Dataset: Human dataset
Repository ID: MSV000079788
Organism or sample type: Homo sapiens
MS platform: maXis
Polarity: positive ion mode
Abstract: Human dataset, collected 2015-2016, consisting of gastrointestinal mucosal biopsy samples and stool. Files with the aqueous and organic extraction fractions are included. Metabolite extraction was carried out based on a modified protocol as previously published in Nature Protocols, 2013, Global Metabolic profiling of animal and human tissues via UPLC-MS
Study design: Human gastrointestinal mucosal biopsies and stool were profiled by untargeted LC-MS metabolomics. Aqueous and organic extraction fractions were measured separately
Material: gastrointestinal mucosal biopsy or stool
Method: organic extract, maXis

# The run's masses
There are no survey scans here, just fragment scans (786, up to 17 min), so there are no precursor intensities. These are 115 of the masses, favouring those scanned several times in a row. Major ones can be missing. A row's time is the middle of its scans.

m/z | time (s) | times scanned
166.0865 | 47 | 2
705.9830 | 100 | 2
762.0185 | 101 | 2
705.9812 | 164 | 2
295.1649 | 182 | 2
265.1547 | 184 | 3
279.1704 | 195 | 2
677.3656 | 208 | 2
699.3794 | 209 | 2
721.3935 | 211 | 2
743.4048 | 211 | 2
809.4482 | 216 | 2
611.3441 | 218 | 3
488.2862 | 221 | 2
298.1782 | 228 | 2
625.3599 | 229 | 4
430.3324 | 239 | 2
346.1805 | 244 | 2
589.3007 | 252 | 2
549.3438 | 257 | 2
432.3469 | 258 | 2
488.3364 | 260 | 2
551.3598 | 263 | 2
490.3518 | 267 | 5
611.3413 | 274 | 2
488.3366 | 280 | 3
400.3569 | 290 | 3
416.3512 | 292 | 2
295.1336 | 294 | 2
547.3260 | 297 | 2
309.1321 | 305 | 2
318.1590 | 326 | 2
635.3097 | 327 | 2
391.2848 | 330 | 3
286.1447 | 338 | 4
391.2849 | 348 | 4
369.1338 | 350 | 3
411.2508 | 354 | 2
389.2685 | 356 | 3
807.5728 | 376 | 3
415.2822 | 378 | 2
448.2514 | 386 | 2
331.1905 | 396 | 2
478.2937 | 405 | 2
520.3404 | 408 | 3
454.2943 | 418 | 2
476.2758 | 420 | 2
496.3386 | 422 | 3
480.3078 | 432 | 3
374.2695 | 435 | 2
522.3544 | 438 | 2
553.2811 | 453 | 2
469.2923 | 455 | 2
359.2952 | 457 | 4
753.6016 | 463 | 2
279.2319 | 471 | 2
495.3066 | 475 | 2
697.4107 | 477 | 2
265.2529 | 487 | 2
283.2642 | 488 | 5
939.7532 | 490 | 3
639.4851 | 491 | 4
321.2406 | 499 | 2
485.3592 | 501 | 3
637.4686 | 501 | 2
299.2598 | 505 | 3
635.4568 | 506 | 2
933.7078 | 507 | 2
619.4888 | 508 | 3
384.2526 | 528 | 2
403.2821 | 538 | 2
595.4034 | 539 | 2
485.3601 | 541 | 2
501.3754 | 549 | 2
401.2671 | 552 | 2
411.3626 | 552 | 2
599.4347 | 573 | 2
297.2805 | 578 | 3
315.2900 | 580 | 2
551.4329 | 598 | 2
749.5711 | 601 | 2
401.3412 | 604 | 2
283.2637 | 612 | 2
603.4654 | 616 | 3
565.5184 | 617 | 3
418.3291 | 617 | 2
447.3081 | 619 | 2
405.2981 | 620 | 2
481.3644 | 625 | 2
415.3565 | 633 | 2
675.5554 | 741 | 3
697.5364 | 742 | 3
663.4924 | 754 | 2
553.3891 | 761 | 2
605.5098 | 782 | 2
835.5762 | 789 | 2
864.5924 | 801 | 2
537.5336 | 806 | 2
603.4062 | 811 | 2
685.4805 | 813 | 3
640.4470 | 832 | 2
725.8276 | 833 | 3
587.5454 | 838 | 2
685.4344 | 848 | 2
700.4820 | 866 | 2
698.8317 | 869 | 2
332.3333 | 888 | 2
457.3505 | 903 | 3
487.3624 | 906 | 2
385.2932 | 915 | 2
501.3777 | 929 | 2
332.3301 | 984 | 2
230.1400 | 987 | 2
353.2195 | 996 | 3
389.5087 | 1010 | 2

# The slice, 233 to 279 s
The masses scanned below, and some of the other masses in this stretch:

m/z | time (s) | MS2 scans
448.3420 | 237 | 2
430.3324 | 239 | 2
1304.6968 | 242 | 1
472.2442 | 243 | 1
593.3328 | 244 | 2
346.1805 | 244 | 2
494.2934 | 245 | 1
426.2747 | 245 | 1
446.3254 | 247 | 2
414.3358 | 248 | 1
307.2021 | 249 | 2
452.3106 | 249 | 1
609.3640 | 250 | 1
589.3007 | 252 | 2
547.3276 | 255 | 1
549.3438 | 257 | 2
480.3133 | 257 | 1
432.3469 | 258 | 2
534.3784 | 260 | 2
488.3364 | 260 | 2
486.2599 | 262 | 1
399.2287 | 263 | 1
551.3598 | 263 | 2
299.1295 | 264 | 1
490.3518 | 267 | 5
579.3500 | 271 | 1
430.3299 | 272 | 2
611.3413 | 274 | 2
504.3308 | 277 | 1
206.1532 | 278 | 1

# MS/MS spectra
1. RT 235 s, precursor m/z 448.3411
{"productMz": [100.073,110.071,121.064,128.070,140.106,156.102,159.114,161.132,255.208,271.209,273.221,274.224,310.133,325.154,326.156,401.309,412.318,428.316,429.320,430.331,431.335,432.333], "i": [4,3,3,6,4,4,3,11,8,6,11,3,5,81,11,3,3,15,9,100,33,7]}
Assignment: The ion is C27H46NO4+.

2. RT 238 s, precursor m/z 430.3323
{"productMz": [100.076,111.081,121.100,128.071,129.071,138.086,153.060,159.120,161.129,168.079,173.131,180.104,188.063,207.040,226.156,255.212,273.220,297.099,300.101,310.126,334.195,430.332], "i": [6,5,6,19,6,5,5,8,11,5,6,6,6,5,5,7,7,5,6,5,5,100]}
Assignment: Best ion formula, uncertain: C27H44NO3+.

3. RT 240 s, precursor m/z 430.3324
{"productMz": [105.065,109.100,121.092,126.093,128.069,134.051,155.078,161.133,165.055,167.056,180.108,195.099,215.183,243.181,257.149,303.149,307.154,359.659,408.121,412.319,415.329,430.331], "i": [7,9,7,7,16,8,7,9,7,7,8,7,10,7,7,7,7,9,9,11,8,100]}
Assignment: Best ion formula, uncertain: C27H44NO3+.

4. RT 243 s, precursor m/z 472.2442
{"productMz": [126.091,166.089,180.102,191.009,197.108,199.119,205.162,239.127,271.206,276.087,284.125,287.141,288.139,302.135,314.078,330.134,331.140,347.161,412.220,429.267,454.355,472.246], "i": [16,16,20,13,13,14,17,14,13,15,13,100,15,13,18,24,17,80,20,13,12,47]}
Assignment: Ion C25H34N3O6+, likely [M+H]+ of C25H33N3O6; structure open. This scan alone may not settle the call.
Peak assignments:
m/z 126.091 C7H12NO+
m/z 180.102 C10H14NO2+
m/z 197.108 C13H13N2+
m/z 239.127 C13H19O4+
m/z 271.206 C19H27O+
m/z 276.087 C14H14NO5+
m/z 287.141 C16H19N2O3+
m/z 314.078 C15H12N3O5+
m/z 330.134 C18H20NO5+
m/z 412.220 C23H30N3O4+ loss of C2H4O2
m/z 472.246 C25H34N3O6+ precursor

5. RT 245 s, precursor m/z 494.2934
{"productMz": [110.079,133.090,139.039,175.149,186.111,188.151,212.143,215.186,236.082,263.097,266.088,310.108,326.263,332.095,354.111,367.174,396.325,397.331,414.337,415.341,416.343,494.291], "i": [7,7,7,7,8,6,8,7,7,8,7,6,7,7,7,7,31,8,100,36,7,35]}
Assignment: Neutral losses: SO3 to 414.337.

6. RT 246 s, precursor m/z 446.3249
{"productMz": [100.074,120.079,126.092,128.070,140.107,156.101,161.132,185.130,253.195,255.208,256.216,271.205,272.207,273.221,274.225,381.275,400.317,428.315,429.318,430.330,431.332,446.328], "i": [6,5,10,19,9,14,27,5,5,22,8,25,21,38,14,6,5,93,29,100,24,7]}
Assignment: The ion is C27H44NO4+. Likely class: Steroids and steroid derivatives.
Peak assignments:
m/z 100.074 C5H10NO+
m/z 126.092 C7H12NO+
m/z 128.070 C6H10NO2+
m/z 140.107 C8H14NO+
m/z 156.101 C8H14NO2+
m/z 161.132 C12H17+
m/z 253.195 C19H25+
m/z 255.208 C19H27+
m/z 271.205 C19H27O+
m/z 273.221 C19H29O+
m/z 381.275 C26H37O2+
m/z 400.317 C26H42NO2+ loss of CH2O2
m/z 428.315 C27H42NO3+ loss of H2O
m/z 446.328 C27H44NO4+ precursor

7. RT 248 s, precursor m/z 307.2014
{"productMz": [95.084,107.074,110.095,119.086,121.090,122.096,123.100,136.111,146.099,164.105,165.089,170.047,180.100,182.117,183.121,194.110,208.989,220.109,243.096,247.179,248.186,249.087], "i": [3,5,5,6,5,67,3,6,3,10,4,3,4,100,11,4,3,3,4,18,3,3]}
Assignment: Best ion formula, uncertain: C17H27N2O3+.
Peak assignments:
m/z 110.095 C7H12N+
m/z 119.086 C9H11+
m/z 122.096 C8H12N+
m/z 136.111 C9H14N+
m/z 164.105 C10H14NO+
m/z 180.100 C10H14NO2+
m/z 182.117 C10H16NO2+
m/z 247.179 C15H23N2O+ loss of C2H4O2

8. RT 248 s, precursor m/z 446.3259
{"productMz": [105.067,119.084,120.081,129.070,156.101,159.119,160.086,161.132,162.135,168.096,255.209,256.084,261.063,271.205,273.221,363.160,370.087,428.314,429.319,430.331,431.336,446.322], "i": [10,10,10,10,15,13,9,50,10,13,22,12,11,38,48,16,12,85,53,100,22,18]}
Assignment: Best ion formula, uncertain: C27H44NO4+.
Peak assignments:
m/z 119.084 C9H11+
m/z 120.081 C8H10N+
m/z 129.070 C10H9+
m/z 156.101 C8H14NO2+
m/z 161.132 C12H17+
m/z 255.209 C19H27+
m/z 271.205 C19H27O+
m/z 273.221 C19H29O+
m/z 428.314 C27H42NO3+ loss of H2O
m/z 446.322 C27H44NO4+ precursor

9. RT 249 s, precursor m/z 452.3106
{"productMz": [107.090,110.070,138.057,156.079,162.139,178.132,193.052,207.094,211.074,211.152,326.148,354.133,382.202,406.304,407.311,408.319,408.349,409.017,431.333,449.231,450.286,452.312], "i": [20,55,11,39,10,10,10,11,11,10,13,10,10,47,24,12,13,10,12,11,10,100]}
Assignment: Ion C24H42N3O5+, likely [M+H]+ of C24H41N3O5; structure open. Likely class: Carboxylic acids and derivatives. This scan alone may not settle the call.
Candidates for C24H41N3O5 [M+H]+, with the chance of each:
O=C(O)CCCCCCCCCCCCCCCCC(=O)NC(Cc1cnc[nH]1)C(=O)O (in silico): 0.10
O=C(CCCCCCCC1OC1CCCCCCCCO)NC(Cc1cnc[nH]1)C(=O)O (in silico): 0.03
something else: 0.87
Peak assignments:
m/z 110.070 C5H8N3+
m/z 178.132 C10H16N3+
m/z 211.074 C14H11O2+
m/z 406.304 C23H40N3O3+ loss of CH2O2
m/z 408.319 C23H42N3O3+ loss of CO2
m/z 452.312 C24H42N3O5+ precursor

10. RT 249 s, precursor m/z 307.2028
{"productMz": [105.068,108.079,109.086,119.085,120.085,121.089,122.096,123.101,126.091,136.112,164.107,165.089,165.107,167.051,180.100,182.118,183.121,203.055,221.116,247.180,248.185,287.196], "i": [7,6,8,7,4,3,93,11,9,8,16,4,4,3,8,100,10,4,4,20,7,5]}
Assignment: Best ion formula, uncertain: C17H27N2O3+.
Peak assignments:
m/z 119.085 C9H11+
m/z 122.096 C8H12N+
m/z 126.091 C7H12NO+
m/z 136.112 C9H14N+
m/z 164.107 C10H14NO+
m/z 165.089 C10H13O2+
m/z 180.100 C10H14NO2+
m/z 182.118 C10H16NO2+
m/z 221.116 C13H17O3+ loss of C4H10N2
m/z 247.180 C15H23N2O+ loss of C2H4O2

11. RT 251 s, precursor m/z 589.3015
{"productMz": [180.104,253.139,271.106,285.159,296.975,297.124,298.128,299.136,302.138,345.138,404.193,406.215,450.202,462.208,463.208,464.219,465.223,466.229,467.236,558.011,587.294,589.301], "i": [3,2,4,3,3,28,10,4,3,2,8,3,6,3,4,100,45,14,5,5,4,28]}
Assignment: Ion C33H41N4O6+, likely [M+H]+ of C33H40N4O6; structure open. Likely class: Tetrapyrroles and derivatives.
Candidates for C33H40N4O6 [M+H]+, with the chance of each:
CCC1=C(C)C(C=c2[nH]c(=Cc3[nH]c(CC4NC(=O)C(C)=C4CC)c(C)c3CCC(=O)O)c(CCC(=O)O)c2C)=NC1=O: 0.28
something else: 0.72
Peak assignments:
m/z 297.124 C17H17N2O3+
m/z 467.236 C30H31N2O3+

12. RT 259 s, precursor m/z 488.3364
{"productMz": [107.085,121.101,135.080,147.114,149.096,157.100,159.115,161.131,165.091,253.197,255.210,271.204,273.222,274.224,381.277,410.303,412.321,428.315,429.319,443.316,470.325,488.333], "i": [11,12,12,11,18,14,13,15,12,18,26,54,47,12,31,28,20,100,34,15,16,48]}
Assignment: [M+H]+ of C29H45NO5; a weak lead is CC(=O)OC1CCC2(C)C(CCC3C2CCC2(C)C3CC3OC4(OCC(C)CC4=NO)C(C)C32)C1 or something close to it. Likely class: Steroids and steroid derivatives.
Candidates for C29H45NO5 [M+H]+, with the chance of each:
CC(=O)OC1CCC2(C)C(CCC3C2CCC2(C)C3CC3OC4(OCC(C)CC4=NO)C(C)C32)C1: 0.08
CC(=O)OC1CCC2(C)C(CCC3C2CCC2(C)C3CC3OC4(CC(C)CO4)C(=NO)C(C)C32)C1: 0.04
something else: 0.88
Peak assignments:
m/z 107.085 C8H11+
m/z 121.101 C9H13+
m/z 135.080 C9H11O+
m/z 149.096 C10H13O+
m/z 157.100 C12H13+
m/z 159.115 C12H15+
m/z 161.131 C12H17+
m/z 165.091 C10H13O2+
m/z 255.210 C19H27+
m/z 271.204 C19H27O+
m/z 273.222 C19H29O+
m/z 381.277 C26H37O2+
m/z 410.303 C27H40NO2+ loss of C2H6O3
m/z 412.321 C27H42NO2+ loss of C2H4O3
m/z 428.315 C27H42NO3+ loss of C2H4O2
m/z 443.316 C28H43O4+ loss of CH3NO
m/z 470.325 C29H44NO4+ loss of H2O
m/z 488.333 C29H46NO5+ precursor

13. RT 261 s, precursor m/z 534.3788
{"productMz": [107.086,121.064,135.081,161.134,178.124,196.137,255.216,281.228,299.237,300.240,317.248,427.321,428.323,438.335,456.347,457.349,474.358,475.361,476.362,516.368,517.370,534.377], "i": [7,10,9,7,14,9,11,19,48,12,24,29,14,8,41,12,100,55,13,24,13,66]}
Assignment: Ion C31H52NO6+, likely [M+H]+ of C31H51NO6; structure open.
Peak assignments:
m/z 107.086 C8H11+
m/z 121.064 C8H9O+
m/z 135.081 C9H11O+
m/z 178.124 C11H16NO+
m/z 281.228 C21H29+
m/z 299.237 C21H31O+
m/z 317.248 C21H33O2+
m/z 427.321 C28H43O3+
m/z 438.335 C29H44NO2+
m/z 456.347 C29H46NO3+ loss of C2H6O3
m/z 474.358 C29H48NO4+ loss of C2H4O2
m/z 516.368 C31H50NO5+ loss of H2O
m/z 534.377 C31H52NO6+ precursor

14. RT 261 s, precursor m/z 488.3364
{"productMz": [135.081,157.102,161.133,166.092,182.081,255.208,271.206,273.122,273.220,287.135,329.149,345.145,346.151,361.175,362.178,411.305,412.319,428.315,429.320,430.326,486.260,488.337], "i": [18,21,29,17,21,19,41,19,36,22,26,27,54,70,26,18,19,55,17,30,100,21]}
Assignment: Ion C29H46NO5+, likely [M+H]+ of C29H45NO5; structure open. Some main peaks are unassigned, so the spectrum may be mixed.

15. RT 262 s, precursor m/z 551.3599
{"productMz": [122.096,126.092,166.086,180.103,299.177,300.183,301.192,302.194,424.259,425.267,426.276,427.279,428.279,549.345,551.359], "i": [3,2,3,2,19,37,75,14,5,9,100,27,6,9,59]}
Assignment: Best ion formula, uncertain: C32H47N4O4+.
Peak assignments:
m/z 425.267 C27H37O4+
m/z 428.279 C26H38NO4+
m/z 551.359 C32H47N4O4+ precursor

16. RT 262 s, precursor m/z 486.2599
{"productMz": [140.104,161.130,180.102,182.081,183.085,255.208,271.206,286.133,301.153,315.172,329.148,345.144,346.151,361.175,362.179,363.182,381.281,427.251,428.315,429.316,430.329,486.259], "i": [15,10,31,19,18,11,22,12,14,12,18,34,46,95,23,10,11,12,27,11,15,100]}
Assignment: Ion C26H36N3O6+, likely [M+H]+ of C26H35N3O6; structure open. This scan alone may not settle the call.
Peak assignments:
m/z 180.102 C10H14NO2+
m/z 182.081 C9H12NO3+
m/z 183.085 C6H15O6+
m/z 271.206 C19H27O+
m/z 301.153 C17H21N2O3+
m/z 329.148 C18H21N2O4+
m/z 345.144 C18H21N2O5+
m/z 361.175 C19H25N2O5+
m/z 486.259 C26H36N3O6+ precursor

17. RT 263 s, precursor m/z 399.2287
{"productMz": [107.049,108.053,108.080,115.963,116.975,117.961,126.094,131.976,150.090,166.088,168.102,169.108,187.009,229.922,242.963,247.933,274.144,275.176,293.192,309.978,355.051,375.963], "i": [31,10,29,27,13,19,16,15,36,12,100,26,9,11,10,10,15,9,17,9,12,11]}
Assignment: Ion C23H31N2O4+, likely [M+H]+ of C23H30N2O4; structure open. This scan alone may not settle the call.
Peak assignments:
m/z 107.049 C7H7O+
m/z 108.080 C7H10N+
m/z 150.090 C9H12NO+
m/z 168.102 C9H14NO2+
m/z 274.144 C16H20NO3+
m/z 293.192 C21H25O+

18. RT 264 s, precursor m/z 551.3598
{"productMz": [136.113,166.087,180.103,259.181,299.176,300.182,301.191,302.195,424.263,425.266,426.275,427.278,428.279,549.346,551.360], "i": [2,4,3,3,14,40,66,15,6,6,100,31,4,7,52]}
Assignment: Best ion formula, uncertain: C32H47N4O4+.
Peak assignments:
m/z 301.191 C18H25N2O2+
m/z 424.263 C30H34NO+
m/z 425.266 C27H37O4+
m/z 551.360 C32H47N4O4+ precursor

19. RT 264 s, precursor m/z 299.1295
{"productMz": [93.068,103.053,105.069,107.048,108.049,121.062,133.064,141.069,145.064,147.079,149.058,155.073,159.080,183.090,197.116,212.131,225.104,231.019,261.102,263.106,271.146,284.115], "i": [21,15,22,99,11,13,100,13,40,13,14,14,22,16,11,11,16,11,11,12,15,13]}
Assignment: Best ion formula, uncertain: C18H19O4+.
Candidates for C18H18O4 [M+H]+, with the chance of each:
Enterolactone, O=C1OCC(Cc2cccc(O)c2)C1Cc1cccc(O)c1: 0.28
3,4-bis[(4-hydroxyphenyl)methyl]oxolan-2-one, O=C1OCC(Cc2ccc(O)cc2)C1Cc1ccc(O)cc1: 0.03
something else: 0.69
Peak assignments:
m/z 93.068 C7H9+
m/z 103.053 C8H7+
m/z 105.069 C8H9+
m/z 107.048 C7H7O+
m/z 133.064 C9H9O+
m/z 141.069 C11H9+
m/z 145.064 C10H9O+
m/z 147.079 C10H11O+
m/z 159.080 C11H11O+
m/z 263.106 C18H15O2+ loss of 2 H2O

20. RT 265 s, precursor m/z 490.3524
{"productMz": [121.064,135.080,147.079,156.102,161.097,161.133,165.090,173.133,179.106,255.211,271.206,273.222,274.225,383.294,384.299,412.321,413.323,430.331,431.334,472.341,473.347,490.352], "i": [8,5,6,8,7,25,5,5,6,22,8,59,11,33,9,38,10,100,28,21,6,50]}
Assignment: The ion is C29H48NO5+. Likely class: Steroids and steroid derivatives.
Peak assignments:
m/z 121.064 C8H9O+
m/z 135.080 C9H11O+
m/z 147.079 C10H11O+
m/z 156.102 C8H14NO2+
m/z 161.097 C11H13O+
m/z 161.133 C12H17+
m/z 165.090 C10H13O2+
m/z 173.133 C13H17+
m/z 179.106 C11H15O2+
m/z 255.211 C19H27+
m/z 271.206 C19H27O+
m/z 273.222 C19H29O+
m/z 383.294 C26H39O2+
m/z 412.321 C27H42NO2+ loss of C2H6O3
m/z 430.331 C27H44NO3+ loss of C2H4O2
m/z 472.341 C29H46NO4+ loss of H2O
m/z 490.352 C29H48NO5+ precursor

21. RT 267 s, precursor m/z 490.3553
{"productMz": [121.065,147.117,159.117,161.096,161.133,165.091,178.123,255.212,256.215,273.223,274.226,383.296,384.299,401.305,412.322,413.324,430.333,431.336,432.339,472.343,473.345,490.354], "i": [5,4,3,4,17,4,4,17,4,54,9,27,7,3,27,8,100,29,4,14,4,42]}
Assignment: Ion C29H48NO5+, likely [M+H]+ of C29H47NO5; structure open. Likely class: Steroids and steroid derivatives. This scan alone may not settle the call.
Peak assignments:
m/z 121.065 C8H9O+
m/z 161.096 C11H13O+
m/z 161.133 C12H17+
m/z 165.091 C10H13O2+
m/z 178.123 C11H16NO+
m/z 255.212 C19H27+
m/z 273.223 C19H29O+
m/z 383.296 C26H39O2+
m/z 412.322 C27H42NO2+ loss of C2H6O3
m/z 430.333 C27H44NO3+ loss of C2H4O2
m/z 472.343 C29H46NO4+ loss of H2O
m/z 490.354 C29H48NO5+ precursor

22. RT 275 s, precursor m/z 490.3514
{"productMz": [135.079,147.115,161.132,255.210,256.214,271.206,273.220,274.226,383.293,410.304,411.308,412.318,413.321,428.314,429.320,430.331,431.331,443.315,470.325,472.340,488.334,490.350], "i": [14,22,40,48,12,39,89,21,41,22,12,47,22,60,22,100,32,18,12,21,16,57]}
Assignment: The ion is C29H48NO5+. Likely class: Steroids and steroid derivatives.
Peak assignments:
m/z 135.079 C9H11O+
m/z 147.115 C11H15+
m/z 161.132 C12H17+
m/z 255.210 C19H27+
m/z 271.206 C19H27O+
m/z 273.220 C19H29O+
m/z 383.293 C26H39O2+
m/z 410.304 C27H40NO2+
m/z 411.308 C24H43O5+ loss of C5H5N
m/z 412.318 C27H42NO2+ loss of C2H6O3
m/z 428.314 C27H42NO3+ loss of C2H6O2
m/z 430.331 C27H44NO3+ loss of C2H4O2
m/z 443.315 C28H43O4+ loss of CH5NO
m/z 472.340 C29H46NO4+ loss of H2O
m/z 490.350 C29H48NO5+ precursor

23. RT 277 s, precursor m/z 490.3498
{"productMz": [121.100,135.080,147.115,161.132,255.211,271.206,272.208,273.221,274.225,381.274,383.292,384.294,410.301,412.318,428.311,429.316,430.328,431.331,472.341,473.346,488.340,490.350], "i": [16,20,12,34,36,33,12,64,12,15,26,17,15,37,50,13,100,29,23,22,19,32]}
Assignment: Ion C29H48NO5+, likely [M+H]+ of C29H47NO5; structure open. Likely class: Steroids and steroid derivatives.
Candidates for C29H47NO5 [M+H]+, with the chance of each:
CC(=O)OC1CC(CO)CNC12OC1CC3C4CCC5CC(O)CCC5(C)C4CCC3(C)C1C2C (in silico): 0.10
CC(=O)OC1CCC2(C)C(CCC3C2CCC2(C)C3CC3OC4(NCC(CO)CC4O)C(C)C32)C1 (in silico): 0.03
something else: 0.87
Peak assignments:
m/z 121.100 C9H13+
m/z 135.080 C9H11O+
m/z 147.115 C11H15+
m/z 161.132 C12H17+
m/z 255.211 C19H27+
m/z 271.206 C19H27O+
m/z 273.221 C19H29O+
m/z 383.292 C26H39O2+
m/z 412.318 C27H42NO2+ loss of C2H6O3
m/z 428.311 C27H42NO3+ loss of C2H6O2
m/z 430.328 C27H44NO3+ loss of C2H4O2
m/z 472.341 C29H46NO4+ loss of H2O
m/z 490.350 C29H48NO5+ precursor

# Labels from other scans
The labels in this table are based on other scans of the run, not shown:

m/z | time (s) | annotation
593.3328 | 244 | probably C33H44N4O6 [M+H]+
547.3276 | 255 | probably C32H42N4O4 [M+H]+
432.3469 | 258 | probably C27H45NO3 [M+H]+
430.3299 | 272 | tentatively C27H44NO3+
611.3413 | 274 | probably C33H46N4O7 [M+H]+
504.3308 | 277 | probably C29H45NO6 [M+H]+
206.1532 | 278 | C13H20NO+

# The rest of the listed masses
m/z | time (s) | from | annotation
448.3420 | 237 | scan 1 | probably C27H46NO4+
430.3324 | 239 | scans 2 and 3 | tentatively C27H44NO3+
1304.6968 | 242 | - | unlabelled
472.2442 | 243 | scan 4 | probably C25H33N3O6 [M+H]+
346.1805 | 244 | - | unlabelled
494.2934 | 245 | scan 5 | unlabelled
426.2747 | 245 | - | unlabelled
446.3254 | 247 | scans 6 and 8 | C27H44NO4+
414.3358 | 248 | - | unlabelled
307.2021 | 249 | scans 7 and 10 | tentatively C17H27N2O3+
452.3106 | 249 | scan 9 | probably C24H41N3O5 [M+H]+
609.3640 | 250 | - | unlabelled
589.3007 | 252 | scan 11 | probably C33H40N4O6 [M+H]+
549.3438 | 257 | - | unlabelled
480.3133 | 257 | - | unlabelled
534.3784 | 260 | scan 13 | probably C31H51NO6 [M+H]+
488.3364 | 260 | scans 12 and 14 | tentatively CC(=O)OC1CCC2(C)C(CCC3C2CCC2(C)C3CC3OC4(OCC(C)CC4=NO)C(C)C32)C1 or an isomer, C29H45NO5 [M+H]+
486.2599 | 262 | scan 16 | probably C26H35N3O6 [M+H]+
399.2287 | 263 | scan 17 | probably C23H30N2O4 [M+H]+
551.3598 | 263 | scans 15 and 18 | tentatively C32H47N4O4+
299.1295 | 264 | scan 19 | tentatively C18H19O4+
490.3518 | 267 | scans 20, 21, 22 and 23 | probably C29H47NO5 [M+H]+
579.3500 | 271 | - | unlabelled